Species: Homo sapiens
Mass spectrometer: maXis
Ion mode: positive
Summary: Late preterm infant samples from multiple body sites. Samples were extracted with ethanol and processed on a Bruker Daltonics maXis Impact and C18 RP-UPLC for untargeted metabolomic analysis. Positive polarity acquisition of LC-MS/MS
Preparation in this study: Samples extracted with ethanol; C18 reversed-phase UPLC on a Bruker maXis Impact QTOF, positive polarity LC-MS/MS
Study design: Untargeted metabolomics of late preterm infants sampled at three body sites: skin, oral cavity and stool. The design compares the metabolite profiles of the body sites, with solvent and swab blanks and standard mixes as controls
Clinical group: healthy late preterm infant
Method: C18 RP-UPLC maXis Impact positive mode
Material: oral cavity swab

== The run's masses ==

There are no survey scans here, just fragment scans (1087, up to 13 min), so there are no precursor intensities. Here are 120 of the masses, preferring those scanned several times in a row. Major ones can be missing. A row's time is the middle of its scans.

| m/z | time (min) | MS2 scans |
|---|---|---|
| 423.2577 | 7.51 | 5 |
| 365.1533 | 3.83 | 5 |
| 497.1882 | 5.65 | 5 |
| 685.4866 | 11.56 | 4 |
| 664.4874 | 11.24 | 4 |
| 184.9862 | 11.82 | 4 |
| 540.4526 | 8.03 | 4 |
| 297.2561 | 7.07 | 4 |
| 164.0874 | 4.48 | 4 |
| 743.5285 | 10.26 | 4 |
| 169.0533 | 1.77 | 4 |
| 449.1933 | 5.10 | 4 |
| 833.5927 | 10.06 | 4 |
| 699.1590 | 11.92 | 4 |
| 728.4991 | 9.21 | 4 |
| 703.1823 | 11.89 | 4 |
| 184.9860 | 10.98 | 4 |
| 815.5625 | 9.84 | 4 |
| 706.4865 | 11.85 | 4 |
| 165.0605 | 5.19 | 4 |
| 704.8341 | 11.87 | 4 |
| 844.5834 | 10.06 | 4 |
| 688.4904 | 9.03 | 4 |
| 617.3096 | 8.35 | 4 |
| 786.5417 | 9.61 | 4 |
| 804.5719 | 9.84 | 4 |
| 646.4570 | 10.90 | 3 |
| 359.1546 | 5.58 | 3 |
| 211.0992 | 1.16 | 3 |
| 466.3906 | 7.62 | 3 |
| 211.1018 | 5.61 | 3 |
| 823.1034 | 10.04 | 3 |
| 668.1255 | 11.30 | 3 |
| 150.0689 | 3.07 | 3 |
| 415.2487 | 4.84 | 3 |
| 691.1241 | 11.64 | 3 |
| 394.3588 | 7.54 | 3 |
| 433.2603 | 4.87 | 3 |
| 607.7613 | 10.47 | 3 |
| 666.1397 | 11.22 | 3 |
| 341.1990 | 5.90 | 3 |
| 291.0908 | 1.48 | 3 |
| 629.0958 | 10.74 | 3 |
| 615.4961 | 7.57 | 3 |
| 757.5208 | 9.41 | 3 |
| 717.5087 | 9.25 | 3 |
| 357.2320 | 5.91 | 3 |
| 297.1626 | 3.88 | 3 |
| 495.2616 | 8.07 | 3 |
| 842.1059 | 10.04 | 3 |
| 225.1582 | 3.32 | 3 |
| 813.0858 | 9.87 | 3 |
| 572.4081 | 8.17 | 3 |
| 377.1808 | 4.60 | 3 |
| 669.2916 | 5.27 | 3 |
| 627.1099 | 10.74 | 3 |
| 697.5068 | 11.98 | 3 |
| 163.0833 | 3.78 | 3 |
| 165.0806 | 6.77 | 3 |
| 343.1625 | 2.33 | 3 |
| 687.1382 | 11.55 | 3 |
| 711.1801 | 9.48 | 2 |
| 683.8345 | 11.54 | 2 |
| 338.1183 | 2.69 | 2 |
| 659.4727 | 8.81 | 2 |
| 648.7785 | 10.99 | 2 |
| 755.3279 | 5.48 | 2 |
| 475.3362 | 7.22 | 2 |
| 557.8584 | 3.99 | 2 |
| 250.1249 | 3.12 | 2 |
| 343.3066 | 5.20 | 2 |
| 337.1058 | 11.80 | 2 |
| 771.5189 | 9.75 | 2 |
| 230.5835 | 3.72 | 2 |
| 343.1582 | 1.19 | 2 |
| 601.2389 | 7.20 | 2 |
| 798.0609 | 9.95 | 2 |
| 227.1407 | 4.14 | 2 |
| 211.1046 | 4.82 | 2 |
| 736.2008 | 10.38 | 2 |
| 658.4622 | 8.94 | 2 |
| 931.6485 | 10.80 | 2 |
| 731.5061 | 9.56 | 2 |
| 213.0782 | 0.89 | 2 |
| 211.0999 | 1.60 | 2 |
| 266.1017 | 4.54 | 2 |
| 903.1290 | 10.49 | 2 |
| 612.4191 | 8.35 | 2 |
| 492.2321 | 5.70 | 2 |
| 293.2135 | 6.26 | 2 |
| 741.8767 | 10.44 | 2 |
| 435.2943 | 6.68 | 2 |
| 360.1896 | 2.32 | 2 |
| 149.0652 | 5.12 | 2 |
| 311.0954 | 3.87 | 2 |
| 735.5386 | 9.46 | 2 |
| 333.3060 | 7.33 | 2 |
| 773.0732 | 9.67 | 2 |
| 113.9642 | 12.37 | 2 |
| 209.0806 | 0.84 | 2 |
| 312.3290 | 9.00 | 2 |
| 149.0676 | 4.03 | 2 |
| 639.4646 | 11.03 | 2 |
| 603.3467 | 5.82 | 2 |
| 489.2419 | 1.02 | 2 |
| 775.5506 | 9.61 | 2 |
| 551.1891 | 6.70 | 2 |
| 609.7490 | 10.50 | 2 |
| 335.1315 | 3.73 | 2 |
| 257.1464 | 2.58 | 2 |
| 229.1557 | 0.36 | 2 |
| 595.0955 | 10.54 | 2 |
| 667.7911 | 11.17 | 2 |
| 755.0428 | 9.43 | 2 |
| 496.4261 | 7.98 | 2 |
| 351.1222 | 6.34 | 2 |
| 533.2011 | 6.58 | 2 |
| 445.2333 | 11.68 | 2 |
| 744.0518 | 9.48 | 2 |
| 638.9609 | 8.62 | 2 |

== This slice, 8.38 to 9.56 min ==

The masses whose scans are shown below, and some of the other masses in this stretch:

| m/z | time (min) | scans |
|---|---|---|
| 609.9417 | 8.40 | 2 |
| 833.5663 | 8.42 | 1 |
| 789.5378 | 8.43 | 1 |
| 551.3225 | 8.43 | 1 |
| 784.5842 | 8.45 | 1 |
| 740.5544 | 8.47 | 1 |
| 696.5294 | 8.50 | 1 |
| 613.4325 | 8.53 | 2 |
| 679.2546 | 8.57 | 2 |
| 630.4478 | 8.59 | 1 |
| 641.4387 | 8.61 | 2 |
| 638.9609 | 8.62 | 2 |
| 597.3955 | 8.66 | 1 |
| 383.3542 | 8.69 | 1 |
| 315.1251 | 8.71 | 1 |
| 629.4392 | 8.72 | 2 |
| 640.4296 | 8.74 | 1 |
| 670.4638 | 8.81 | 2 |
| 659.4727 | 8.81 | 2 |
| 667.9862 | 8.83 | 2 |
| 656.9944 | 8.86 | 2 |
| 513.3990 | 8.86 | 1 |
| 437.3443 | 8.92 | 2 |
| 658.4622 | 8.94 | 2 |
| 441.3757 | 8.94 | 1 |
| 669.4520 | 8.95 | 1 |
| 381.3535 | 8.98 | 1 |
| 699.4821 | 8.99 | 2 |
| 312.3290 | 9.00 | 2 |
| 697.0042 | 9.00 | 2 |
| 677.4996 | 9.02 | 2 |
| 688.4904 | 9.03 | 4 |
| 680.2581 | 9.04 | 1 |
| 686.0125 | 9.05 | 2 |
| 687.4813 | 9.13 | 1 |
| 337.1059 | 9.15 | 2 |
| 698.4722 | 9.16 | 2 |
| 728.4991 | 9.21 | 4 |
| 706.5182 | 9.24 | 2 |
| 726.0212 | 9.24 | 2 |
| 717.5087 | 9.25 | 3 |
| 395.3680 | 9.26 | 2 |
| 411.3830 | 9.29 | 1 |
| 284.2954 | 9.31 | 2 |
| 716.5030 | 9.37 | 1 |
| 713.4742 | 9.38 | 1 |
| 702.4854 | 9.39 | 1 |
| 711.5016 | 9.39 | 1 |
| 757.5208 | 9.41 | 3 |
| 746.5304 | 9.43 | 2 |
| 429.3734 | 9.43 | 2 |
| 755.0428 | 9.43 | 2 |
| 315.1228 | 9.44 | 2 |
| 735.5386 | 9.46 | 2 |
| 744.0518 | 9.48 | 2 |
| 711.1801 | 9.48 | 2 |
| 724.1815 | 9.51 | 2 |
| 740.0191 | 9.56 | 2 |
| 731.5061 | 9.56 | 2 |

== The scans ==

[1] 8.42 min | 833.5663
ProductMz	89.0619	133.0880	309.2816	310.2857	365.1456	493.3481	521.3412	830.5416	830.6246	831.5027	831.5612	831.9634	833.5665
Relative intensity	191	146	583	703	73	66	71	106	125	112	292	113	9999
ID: Ion C42H82NaO14+, likely [M+Na]+ of C42H82O14; structure open. Another ion of the same compound would help confirm this.
Fragment ions: 133.0880 = C6H13O3+; 309.2816 = C20H37O2+; 493.3481 = C27H50NaO6+; 833.5665 = precursor

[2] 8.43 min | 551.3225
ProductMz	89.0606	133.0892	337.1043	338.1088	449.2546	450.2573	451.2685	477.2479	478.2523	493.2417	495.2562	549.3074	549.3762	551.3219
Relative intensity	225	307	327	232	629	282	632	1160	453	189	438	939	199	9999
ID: Tentative composition C33H44FN2O4+. This scan alone may not settle the call.
Chance of each structure for C33H43FN2O4 [M+H]+: Cc1nc2c(cc(C3CCC(C)(C)CC3)n2C)c(-c2cc(F)c3c(c2C)CCCO3)c1C(OC(C)(C)C)C(=O)O (0.27); not listed (0.73)
Fragment ions: 477.2479 = C30H34FO4+ (C3H10N2 lost)

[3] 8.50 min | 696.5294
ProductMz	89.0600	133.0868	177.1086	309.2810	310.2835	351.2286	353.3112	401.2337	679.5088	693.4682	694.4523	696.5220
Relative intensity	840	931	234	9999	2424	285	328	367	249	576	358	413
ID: Tentatively CCCCCCCCC=CCCCCCCCC(=O)OCCOCCOCCOCCOCCOCCOCCOCCOCCO or a related isomer (C36H70O11, [M+NH4]+).
Fragment ions: 89.0600 = C4H9O2+; 133.0868 = C6H13O3+; 309.2810 = C20H37O2+; 696.5220 = precursor

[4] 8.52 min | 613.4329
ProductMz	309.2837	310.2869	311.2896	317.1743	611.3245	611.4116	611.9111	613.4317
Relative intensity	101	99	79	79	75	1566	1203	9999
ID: Tentative composition C32H62NaO9+. Another ion of the same compound would help confirm this.

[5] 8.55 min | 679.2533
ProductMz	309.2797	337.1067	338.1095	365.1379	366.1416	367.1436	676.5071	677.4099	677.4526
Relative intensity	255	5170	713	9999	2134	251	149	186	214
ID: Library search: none. Tentative formulas, best first: C40H39O10+ 0.13.

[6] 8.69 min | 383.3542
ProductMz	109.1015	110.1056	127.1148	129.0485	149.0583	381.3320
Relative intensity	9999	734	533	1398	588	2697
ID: Ion C24H47O3+, likely [M+H]+ of C24H46O3; structure open. This scan alone may not settle the call.
Fragment ions: 109.1015 = C8H13+

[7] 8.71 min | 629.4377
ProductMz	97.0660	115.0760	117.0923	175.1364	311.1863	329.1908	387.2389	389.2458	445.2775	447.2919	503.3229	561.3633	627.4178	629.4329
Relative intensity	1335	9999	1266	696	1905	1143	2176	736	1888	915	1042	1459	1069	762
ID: Tentative composition C36H62NaO7+. This scan alone may not settle the call.
Fragment ions: 97.0660 = C6H9O+; 115.0760 = C6H11O2+; 117.0923 = C6H13O2+; 629.4329 = precursor

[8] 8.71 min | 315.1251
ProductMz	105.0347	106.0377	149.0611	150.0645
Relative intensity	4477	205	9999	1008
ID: [M+H]+ of C18H18O5; probably Diethylene glycol dibenzoate, O=C(OCCOCCOC(=O)c1ccccc1)c1ccccc1 or a near isomer.
Chance of each structure for C18H18O5 [M+H]+: Diethylene glycol dibenzoate, O=C(OCCOCCOC(=O)c1ccccc1)c1ccccc1 (0.45); not listed (0.55)
Fragment ions: 105.0347 = C7H5O+; 149.0611 = C9H9O2+ (C9H10O3 lost)

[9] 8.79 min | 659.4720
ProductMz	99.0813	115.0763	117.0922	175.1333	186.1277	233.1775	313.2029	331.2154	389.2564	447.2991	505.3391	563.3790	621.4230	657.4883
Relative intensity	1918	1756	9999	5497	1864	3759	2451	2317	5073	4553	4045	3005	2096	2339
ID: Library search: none. Formula: undetermined.

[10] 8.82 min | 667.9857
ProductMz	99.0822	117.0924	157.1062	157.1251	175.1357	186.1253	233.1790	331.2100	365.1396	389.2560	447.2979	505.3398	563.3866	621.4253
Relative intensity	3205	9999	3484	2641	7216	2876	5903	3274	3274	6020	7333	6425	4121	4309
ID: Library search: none. Formula: undetermined. Fragments with one fitting formula: 99.0822 C6H11O+.

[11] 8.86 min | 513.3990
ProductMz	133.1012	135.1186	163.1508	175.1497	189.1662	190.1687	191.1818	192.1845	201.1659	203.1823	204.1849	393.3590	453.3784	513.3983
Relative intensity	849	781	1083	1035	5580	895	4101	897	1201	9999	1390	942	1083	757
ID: Tentative composition C33H53O4+. Likely class: Prenol lipids.
Fragment ions: 133.1012 = C10H13+; 135.1186 = C10H15+; 175.1497 = C13H19+; 189.1662 = C14H21+; 191.1818 = C14H23+; 201.1659 = C15H21+; 453.3784 = C31H49O2+ (C2H4O2 lost)

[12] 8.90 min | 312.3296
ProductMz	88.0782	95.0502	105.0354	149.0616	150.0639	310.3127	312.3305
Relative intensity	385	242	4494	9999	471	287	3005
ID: The ion is C20H42NO+. This scan alone may not settle the call. Much of the strong signal is not assigned to this ion.

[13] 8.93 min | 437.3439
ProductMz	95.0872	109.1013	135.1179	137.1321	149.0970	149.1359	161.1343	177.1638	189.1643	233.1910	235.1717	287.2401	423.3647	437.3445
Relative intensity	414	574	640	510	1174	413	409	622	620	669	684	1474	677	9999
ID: The ion is C30H45O2+. Likely class: Prenol lipids. This scan alone may not settle the call.
Chance of each structure for C30H44O2 [M+H]+: CC1CCC2(C)CCC3(C)C(=CC(=O)C4C5(C)C=CC(=O)C(C)(C)C5CCC43C)C2C1C (in silico) (0.05); CC1(C)CCC2(C)CCC3(C)C(=CC(=O)C4C5(C)C=CC(=O)C(C)(C)C5CCC43C)C2C1 (in silico) (0.05); not listed (0.90)
Fragment ions: 95.0872 = C7H11+; 109.1013 = C8H13+; 135.1179 = C10H15+; 137.1321 = C10H17+; 149.0970 = C10H13O+; 161.1343 = C12H17+; 177.1638 = C13H21+; 189.1643 = C14H21+; 233.1910 = C16H25O+; 235.1717 = C15H23O2+; 287.2401 = C20H31O+ (C10H14O lost); 437.3445 = precursor

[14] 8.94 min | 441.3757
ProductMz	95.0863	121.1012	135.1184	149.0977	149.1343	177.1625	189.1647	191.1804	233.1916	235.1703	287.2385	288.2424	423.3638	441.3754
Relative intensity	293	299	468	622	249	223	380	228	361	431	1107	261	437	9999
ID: Tentative composition C30H49O2+. This scan alone may not settle the call.
Chance of each structure for C30H48O2 [M+H]+: 11-oxo-alpha-amyrin, CC1CCC2(C)CCC3(C)C(=CC(=O)C4C5(C)CCC(O)C(C)(C)C5CCC43C)C2C1C (0.12); not listed (0.88)
Fragment ions: 95.0863 = C7H11+; 121.1012 = C9H13+; 135.1184 = C10H15+; 149.0977 = C10H13O+; 149.1343 = C11H17+; 177.1625 = C13H21+; 189.1647 = C14H21+; 191.1804 = C14H23+; 233.1916 = C16H25O+; 235.1703 = C15H23O2+; 287.2385 = C20H31O+ (C10H18O lost); 423.3638 = C30H47O+ (H2O lost); 441.3754 = precursor

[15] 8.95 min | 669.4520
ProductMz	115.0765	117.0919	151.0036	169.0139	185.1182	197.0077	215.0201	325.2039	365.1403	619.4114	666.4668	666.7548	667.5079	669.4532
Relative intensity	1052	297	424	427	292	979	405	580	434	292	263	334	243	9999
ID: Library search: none. Tentative formulas, best first: C37H66O8P+ 0.23.

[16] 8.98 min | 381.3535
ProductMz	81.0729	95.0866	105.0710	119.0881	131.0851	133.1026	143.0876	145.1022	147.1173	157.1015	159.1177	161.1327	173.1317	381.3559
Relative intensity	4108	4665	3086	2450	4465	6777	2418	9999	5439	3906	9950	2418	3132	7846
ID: Ion C28H45+, likely [M+H-2H2O]+ of C28H48O2; structure open.
Fragment ions: 95.0866 = C7H11+; 105.0710 = C8H9+; 131.0851 = C10H11+; 133.1026 = C10H13+; 143.0876 = C11H11+; 145.1022 = C11H13+; 147.1173 = C11H15+; 157.1015 = C12H13+; 159.1177 = C12H15+; 161.1327 = C12H17+; 173.1317 = C13H17+; 381.3559 = precursor

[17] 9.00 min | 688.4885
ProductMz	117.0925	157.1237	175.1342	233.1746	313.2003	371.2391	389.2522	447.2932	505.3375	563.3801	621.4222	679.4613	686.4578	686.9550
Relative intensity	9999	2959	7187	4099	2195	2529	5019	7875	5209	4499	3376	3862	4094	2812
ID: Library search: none. Formula: undetermined.

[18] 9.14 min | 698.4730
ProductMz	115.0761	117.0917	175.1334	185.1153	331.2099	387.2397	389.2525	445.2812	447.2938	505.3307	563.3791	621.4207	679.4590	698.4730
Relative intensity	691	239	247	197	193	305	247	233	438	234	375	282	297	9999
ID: Ion C38H69NO8P+, likely [M+H]+ of C38H68NO8P; structure open. This scan alone may not settle the call.
Fragment ions: 115.0761 = C6H11O2+; 117.0917 = C6H13O2+; 175.1334 = C9H19O3+; 505.3307 = C26H50O7P+ (C12H19NO lost); 698.4730 = precursor

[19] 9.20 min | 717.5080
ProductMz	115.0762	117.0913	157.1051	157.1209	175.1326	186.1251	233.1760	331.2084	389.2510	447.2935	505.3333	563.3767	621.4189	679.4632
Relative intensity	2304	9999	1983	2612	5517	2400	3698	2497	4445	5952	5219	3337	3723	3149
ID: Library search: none. Tentative formulas, best first: C39H74O9P+ 0.41.

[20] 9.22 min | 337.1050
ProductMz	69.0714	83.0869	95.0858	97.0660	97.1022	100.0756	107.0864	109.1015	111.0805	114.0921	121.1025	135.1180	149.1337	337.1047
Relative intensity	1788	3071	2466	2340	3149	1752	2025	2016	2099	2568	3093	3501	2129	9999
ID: Tentative composition C18H18NaO5+. This scan alone may not settle the call.
Fragment ions: 69.0714 = C5H9+; 83.0869 = C6H11+; 95.0858 = C7H11+; 97.0660 = C6H9O+; 97.1022 = C7H13+; 107.0864 = C8H11+; 109.1015 = C8H13+; 111.0805 = C7H11O+; 121.1025 = C9H13+; 135.1180 = C10H15+; 337.1047 = precursor

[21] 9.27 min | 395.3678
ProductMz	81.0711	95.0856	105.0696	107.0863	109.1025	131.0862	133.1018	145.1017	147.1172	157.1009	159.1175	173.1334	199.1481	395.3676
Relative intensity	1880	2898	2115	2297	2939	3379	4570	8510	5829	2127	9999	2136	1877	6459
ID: Tentative composition C29H47+. Likely class: Steroids and steroid derivatives.
Chance of each structure: Ikshusterol, CCC(CCC(C)C1CCC2C3C(O)C=C4CC(O)CCC4(C)C3CCC12C)C(C)C as [M+H-2H2O]+ (0.19); Stigmast-4-ene-3,6-diol, CCC(CCC(C)C1CCC2C3CC(O)C4=CC(O)CCC4(C)C3CCC12C)C(C)C as [M+H-2H2O]+ (0.04); CCC(CCC(C)C1CCC2C3C=CC4=CC=CCC4(C)C3CCC12C)C(C)C as [M+H]+ (0.04); not listed (0.73)
Fragment ions: 81.0711 = C6H9+; 95.0856 = C7H11+; 105.0696 = C8H9+; 107.0863 = C8H11+; 109.1025 = C8H13+; 131.0862 = C10H11+; 133.1018 = C10H13+; 145.1017 = C11H13+; 147.1172 = C11H15+; 157.1009 = C12H13+; 159.1175 = C12H15+; 173.1334 = C13H17+; 199.1481 = C15H19+ (C14H28 lost); 395.3676 = precursor

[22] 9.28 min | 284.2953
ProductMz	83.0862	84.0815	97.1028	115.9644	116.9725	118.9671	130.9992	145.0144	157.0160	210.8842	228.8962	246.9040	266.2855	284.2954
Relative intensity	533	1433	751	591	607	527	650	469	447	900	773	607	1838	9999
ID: Ion C18H38NO+, likely [M+H]+ of C18H37NO; structure open.

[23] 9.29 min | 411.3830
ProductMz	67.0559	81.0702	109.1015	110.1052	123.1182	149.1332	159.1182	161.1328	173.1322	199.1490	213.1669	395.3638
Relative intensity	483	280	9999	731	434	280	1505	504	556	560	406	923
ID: Ion C26H51O3+, likely [M+H]+ of C26H50O3; structure open. This scan alone may not settle the call.
Fragment ions: 67.0559 = C5H7+; 109.1015 = C8H13+; 123.1182 = C9H15+; 159.1182 = C12H15+; 161.1328 = C12H17+; 173.1322 = C13H17+

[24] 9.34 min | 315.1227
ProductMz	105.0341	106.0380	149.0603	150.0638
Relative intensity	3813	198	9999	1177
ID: [M+H]+ of C18H18O5; probably Diethylene glycol dibenzoate, O=C(OCCOCCOC(=O)c1ccccc1)c1ccccc1 or a near isomer.
Chance of each structure for C18H18O5 [M+H]+: Diethylene glycol dibenzoate, O=C(OCCOCCOC(=O)c1ccccc1)c1ccccc1 (0.42); not listed (0.58)
Fragment ions: 105.0341 = C7H5O+; 149.0603 = C9H9O2+ (C9H10O3 lost)

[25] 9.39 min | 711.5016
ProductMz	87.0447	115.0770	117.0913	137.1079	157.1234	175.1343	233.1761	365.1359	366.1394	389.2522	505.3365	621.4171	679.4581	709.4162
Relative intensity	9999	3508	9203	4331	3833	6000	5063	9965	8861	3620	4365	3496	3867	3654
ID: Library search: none. Formula: undetermined. Fragments with one fitting formula: 87.0447 C4H7O2+.

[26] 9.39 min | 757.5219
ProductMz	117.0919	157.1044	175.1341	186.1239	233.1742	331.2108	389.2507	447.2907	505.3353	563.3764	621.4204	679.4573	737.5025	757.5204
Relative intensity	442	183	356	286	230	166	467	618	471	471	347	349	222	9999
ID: Tentative composition C42H75N2NaO6P+. Another ion of the same compound would help confirm this.
Fragment ions: 117.0919 = C6H13O2+; 186.1239 = C11H17NNa+; 757.5204 = precursor

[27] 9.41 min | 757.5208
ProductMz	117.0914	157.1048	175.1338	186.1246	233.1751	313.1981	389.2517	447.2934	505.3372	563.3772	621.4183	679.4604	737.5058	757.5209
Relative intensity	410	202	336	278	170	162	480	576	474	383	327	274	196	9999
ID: Tentative composition C42H75N2NaO6P+. Another ion of the same compound would help confirm this.
Fragment ions: 117.0914 = C6H13O2+; 175.1338 = C9H19O3+; 186.1246 = C11H17NNa+; 447.2934 = C20H45N2NaO5P+; 757.5209 = precursor

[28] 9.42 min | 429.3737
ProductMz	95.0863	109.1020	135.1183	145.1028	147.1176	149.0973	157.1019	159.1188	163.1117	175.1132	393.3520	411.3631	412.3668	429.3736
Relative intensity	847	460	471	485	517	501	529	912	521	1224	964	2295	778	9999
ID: Tentatively CCC(CCC(C)C1CCC2C3C(=O)C=C4CC(O)CCC4(C)C3CCC12C)C(C)C or a related isomer (C29H48O2, [M+H]+). Likely class: Steroids and steroid derivatives.
Chance of each structure for C29H48O2 [M+H]+: CCC(CCC(C)C1CCC2C3C(=O)C=C4CC(O)CCC4(C)C3CCC12C)C(C)C (0.35); CCC(CCC(C)C1CCC2C3C(C=O)=C4CC(O)CCC4(C)C3CCC12C)C(C)C (0.07); Stigmastane-3,6-dione, CCC(CCC(C)C1CCC2C3CC(=O)C4CC(=O)CCC4(C)C3CCC12C)C(C)C (0.05); not listed (0.53)
Fragment ions: 95.0863 = C7H11+; 109.1020 = C8H13+; 135.1183 = C10H15+; 145.1028 = C11H13+; 147.1176 = C11H15+; 149.0973 = C10H13O+; 157.1019 = C12H13+; 159.1188 = C12H15+; 163.1117 = C11H15O+; 175.1132 = C12H15O+; 393.3520 = C29H45+ (2 H2O lost); 411.3631 = C29H47O+ (H2O lost); 429.3736 = precursor

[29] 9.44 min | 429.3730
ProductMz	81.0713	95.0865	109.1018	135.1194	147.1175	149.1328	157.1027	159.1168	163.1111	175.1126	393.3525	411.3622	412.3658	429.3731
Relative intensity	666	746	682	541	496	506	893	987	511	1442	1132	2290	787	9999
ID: Tentatively CCC(CCC(C)C1CCC2C3C(=O)C=C4CC(O)CCC4(C)C3CCC12C)C(C)C or a related isomer (C29H48O2, [M+H]+). Likely class: Steroids and steroid derivatives.
Chance of each structure for C29H48O2 [M+H]+: CCC(CCC(C)C1CCC2C3C(=O)C=C4CC(O)CCC4(C)C3CCC12C)C(C)C (0.24); 6alpha-hydroxystigmast-4-en-3-one, CCC(CCC(C)C1CCC2C3CC(O)C4=CC(=O)CCC4(C)C3CCC12C)C(C)C (0.10); CCC(CCC(C)C1CCC2C3C(C=O)=C4CC(O)CCC4(C)C3CCC12C)C(C)C (0.05); not listed (0.61)
Fragment ions: 81.0713 = C6H9+; 95.0865 = C7H11+; 109.1018 = C8H13+; 147.1175 = C11H15+; 149.1328 = C11H17+; 157.1027 = C12H13+; 159.1168 = C12H15+; 163.1111 = C11H15O+; 175.1126 = C12H15O+; 393.3525 = C29H45+ (2 H2O lost); 411.3622 = C29H47O+ (H2O lost); 429.3731 = precursor

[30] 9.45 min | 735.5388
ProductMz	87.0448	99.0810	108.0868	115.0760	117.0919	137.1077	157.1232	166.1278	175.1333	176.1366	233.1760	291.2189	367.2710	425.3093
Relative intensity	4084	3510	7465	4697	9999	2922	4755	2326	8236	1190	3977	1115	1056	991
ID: Tentative composition C42H76N2O6P+. This scan alone may not settle the call.
Fragment ions: 87.0448 = C4H7O2+; 99.0810 = C6H11O+; 115.0760 = C6H11O2+; 117.0919 = C6H13O2+; 157.1232 = C9H17O2+; 175.1333 = C9H19O3+; 425.3093 = C28H41O3+

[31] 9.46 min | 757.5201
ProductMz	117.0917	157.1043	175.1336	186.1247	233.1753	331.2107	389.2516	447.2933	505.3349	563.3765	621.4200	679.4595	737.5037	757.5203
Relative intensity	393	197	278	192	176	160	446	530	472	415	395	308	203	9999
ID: Tentative composition C42H75N2NaO6P+. Another ion of the same compound would help confirm this.
Fragment ions: 117.0917 = C6H13O2+; 175.1336 = C9H19O3+; 186.1247 = C11H17NNa+; 447.2933 = C20H45N2NaO5P+; 757.5203 = precursor

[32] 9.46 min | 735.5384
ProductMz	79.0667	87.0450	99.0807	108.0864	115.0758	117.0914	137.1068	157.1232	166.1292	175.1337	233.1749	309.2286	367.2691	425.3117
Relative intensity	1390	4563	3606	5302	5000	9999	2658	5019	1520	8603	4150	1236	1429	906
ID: Tentative composition C42H76N2O6P+. This scan alone may not settle the call.
Fragment ions: 87.0450 = C4H7O2+; 99.0807 = C6H11O+; 115.0758 = C6H11O2+; 117.0914 = C6H13O2+; 137.1068 = C8H13N2+; 157.1232 = C9H17O2+; 175.1337 = C9H19O3+; 367.2691 = C17H40N2O4P+; 425.3117 = C20H46N2O5P+

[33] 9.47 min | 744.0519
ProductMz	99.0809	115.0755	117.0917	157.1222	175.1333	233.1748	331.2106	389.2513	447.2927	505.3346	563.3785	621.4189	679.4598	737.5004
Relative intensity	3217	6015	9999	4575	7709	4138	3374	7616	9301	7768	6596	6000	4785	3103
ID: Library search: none. Formula: undetermined.

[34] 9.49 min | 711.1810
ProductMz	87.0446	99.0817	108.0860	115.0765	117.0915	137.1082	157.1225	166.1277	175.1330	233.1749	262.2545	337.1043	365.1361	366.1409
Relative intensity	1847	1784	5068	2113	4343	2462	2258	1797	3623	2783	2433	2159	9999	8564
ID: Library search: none. Formula: undetermined. Fragments with one fitting formula: 137.1082 C8H13N2+, 87.0446 C4H7O2+.

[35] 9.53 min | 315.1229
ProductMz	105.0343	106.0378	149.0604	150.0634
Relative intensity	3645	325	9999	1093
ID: [M+H]+ of C18H18O5; probably Diethylene glycol dibenzoate, O=C(OCCOCCOC(=O)c1ccccc1)c1ccccc1 or a near isomer.
Chance of each structure for C18H18O5 [M+H]+: Diethylene glycol dibenzoate, O=C(OCCOCCOC(=O)c1ccccc1)c1ccccc1 (0.42); not listed (0.58)
Fragment ions: 105.0343 = C7H5O+; 149.0604 = C9H9O2+ (C9H10O3 lost)

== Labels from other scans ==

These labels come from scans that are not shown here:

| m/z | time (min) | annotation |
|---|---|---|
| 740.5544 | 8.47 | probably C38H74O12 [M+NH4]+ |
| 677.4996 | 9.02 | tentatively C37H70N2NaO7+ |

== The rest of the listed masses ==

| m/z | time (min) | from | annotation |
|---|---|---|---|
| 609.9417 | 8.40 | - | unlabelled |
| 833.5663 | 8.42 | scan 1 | probably C42H82O14 [M+Na]+ |
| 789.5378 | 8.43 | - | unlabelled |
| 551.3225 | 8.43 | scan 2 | tentatively C33H44FN2O4+ |
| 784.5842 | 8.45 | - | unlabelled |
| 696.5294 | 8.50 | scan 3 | tentatively CCCCCCCCC=CCCCCCCCC(=O)OCCOCCOCCOCCOCCOCCOCCOCCOCCO or an isomer, C36H70O11 [M+NH4]+, usually a lab contaminant |
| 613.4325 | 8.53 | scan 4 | tentatively C32H62NaO9+ |
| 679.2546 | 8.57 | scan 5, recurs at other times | unlabelled (perhaps background, or a peak's tail) |
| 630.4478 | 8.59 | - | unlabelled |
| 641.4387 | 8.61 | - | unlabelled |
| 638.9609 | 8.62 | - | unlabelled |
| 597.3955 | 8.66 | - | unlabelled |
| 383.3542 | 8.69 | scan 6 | probably C24H46O3 [M+H]+ |
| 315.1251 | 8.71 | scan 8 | likely Diethylene glycol dibenzoate or an isomer, C18H18O5 [M+H]+, usually a lab contaminant |
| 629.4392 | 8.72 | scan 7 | tentatively C36H62NaO7+ |
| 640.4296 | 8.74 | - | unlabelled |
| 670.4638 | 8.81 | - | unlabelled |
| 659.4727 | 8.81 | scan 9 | unlabelled |
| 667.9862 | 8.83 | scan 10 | unlabelled |
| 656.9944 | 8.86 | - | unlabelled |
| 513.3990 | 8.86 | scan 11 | tentatively C33H53O4+ |
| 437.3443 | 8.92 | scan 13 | probably C30H45O2+ |
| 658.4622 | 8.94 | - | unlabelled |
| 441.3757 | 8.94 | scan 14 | tentatively C30H49O2+ |
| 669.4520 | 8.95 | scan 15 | unlabelled |
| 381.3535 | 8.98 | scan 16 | probably C28H48O2 [M+H-2H2O]+ |
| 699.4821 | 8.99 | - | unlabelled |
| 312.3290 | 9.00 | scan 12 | probably C20H42NO+ (the spectrum may be mixed) |
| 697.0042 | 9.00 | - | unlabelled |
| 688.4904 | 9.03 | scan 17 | unlabelled |
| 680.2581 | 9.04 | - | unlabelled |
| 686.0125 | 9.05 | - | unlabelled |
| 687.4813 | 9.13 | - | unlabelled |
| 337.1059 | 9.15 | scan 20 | tentatively C18H18NaO5+ |
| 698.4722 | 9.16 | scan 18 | probably C38H68NO8P [M+H]+ |
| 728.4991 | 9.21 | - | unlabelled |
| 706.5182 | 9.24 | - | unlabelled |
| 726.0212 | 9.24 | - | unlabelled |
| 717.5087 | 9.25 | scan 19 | unlabelled |
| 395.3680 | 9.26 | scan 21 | tentatively C29H47+ |
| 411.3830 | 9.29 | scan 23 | probably C26H50O3 [M+H]+ |
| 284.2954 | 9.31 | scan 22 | probably C18H37NO [M+H]+ |
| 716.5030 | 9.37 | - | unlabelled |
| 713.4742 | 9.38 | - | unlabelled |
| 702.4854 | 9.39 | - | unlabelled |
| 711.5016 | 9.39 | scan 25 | unlabelled |
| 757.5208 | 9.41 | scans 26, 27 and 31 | tentatively C42H75N2NaO6P+ |
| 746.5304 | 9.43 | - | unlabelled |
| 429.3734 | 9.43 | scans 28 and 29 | tentatively CCC(CCC(C)C1CCC2C3C(=O)C=C4CC(O)CCC4(C)C3CCC12C)C(C)C or an isomer, C29H48O2 [M+H]+ |
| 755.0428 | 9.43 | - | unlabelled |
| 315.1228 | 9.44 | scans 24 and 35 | likely Diethylene glycol dibenzoate or an isomer, C18H18O5 [M+H]+, usually a lab contaminant |
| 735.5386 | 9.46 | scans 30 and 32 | tentatively C42H76N2O6P+ |
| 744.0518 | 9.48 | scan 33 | unlabelled |
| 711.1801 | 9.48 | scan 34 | unlabelled |
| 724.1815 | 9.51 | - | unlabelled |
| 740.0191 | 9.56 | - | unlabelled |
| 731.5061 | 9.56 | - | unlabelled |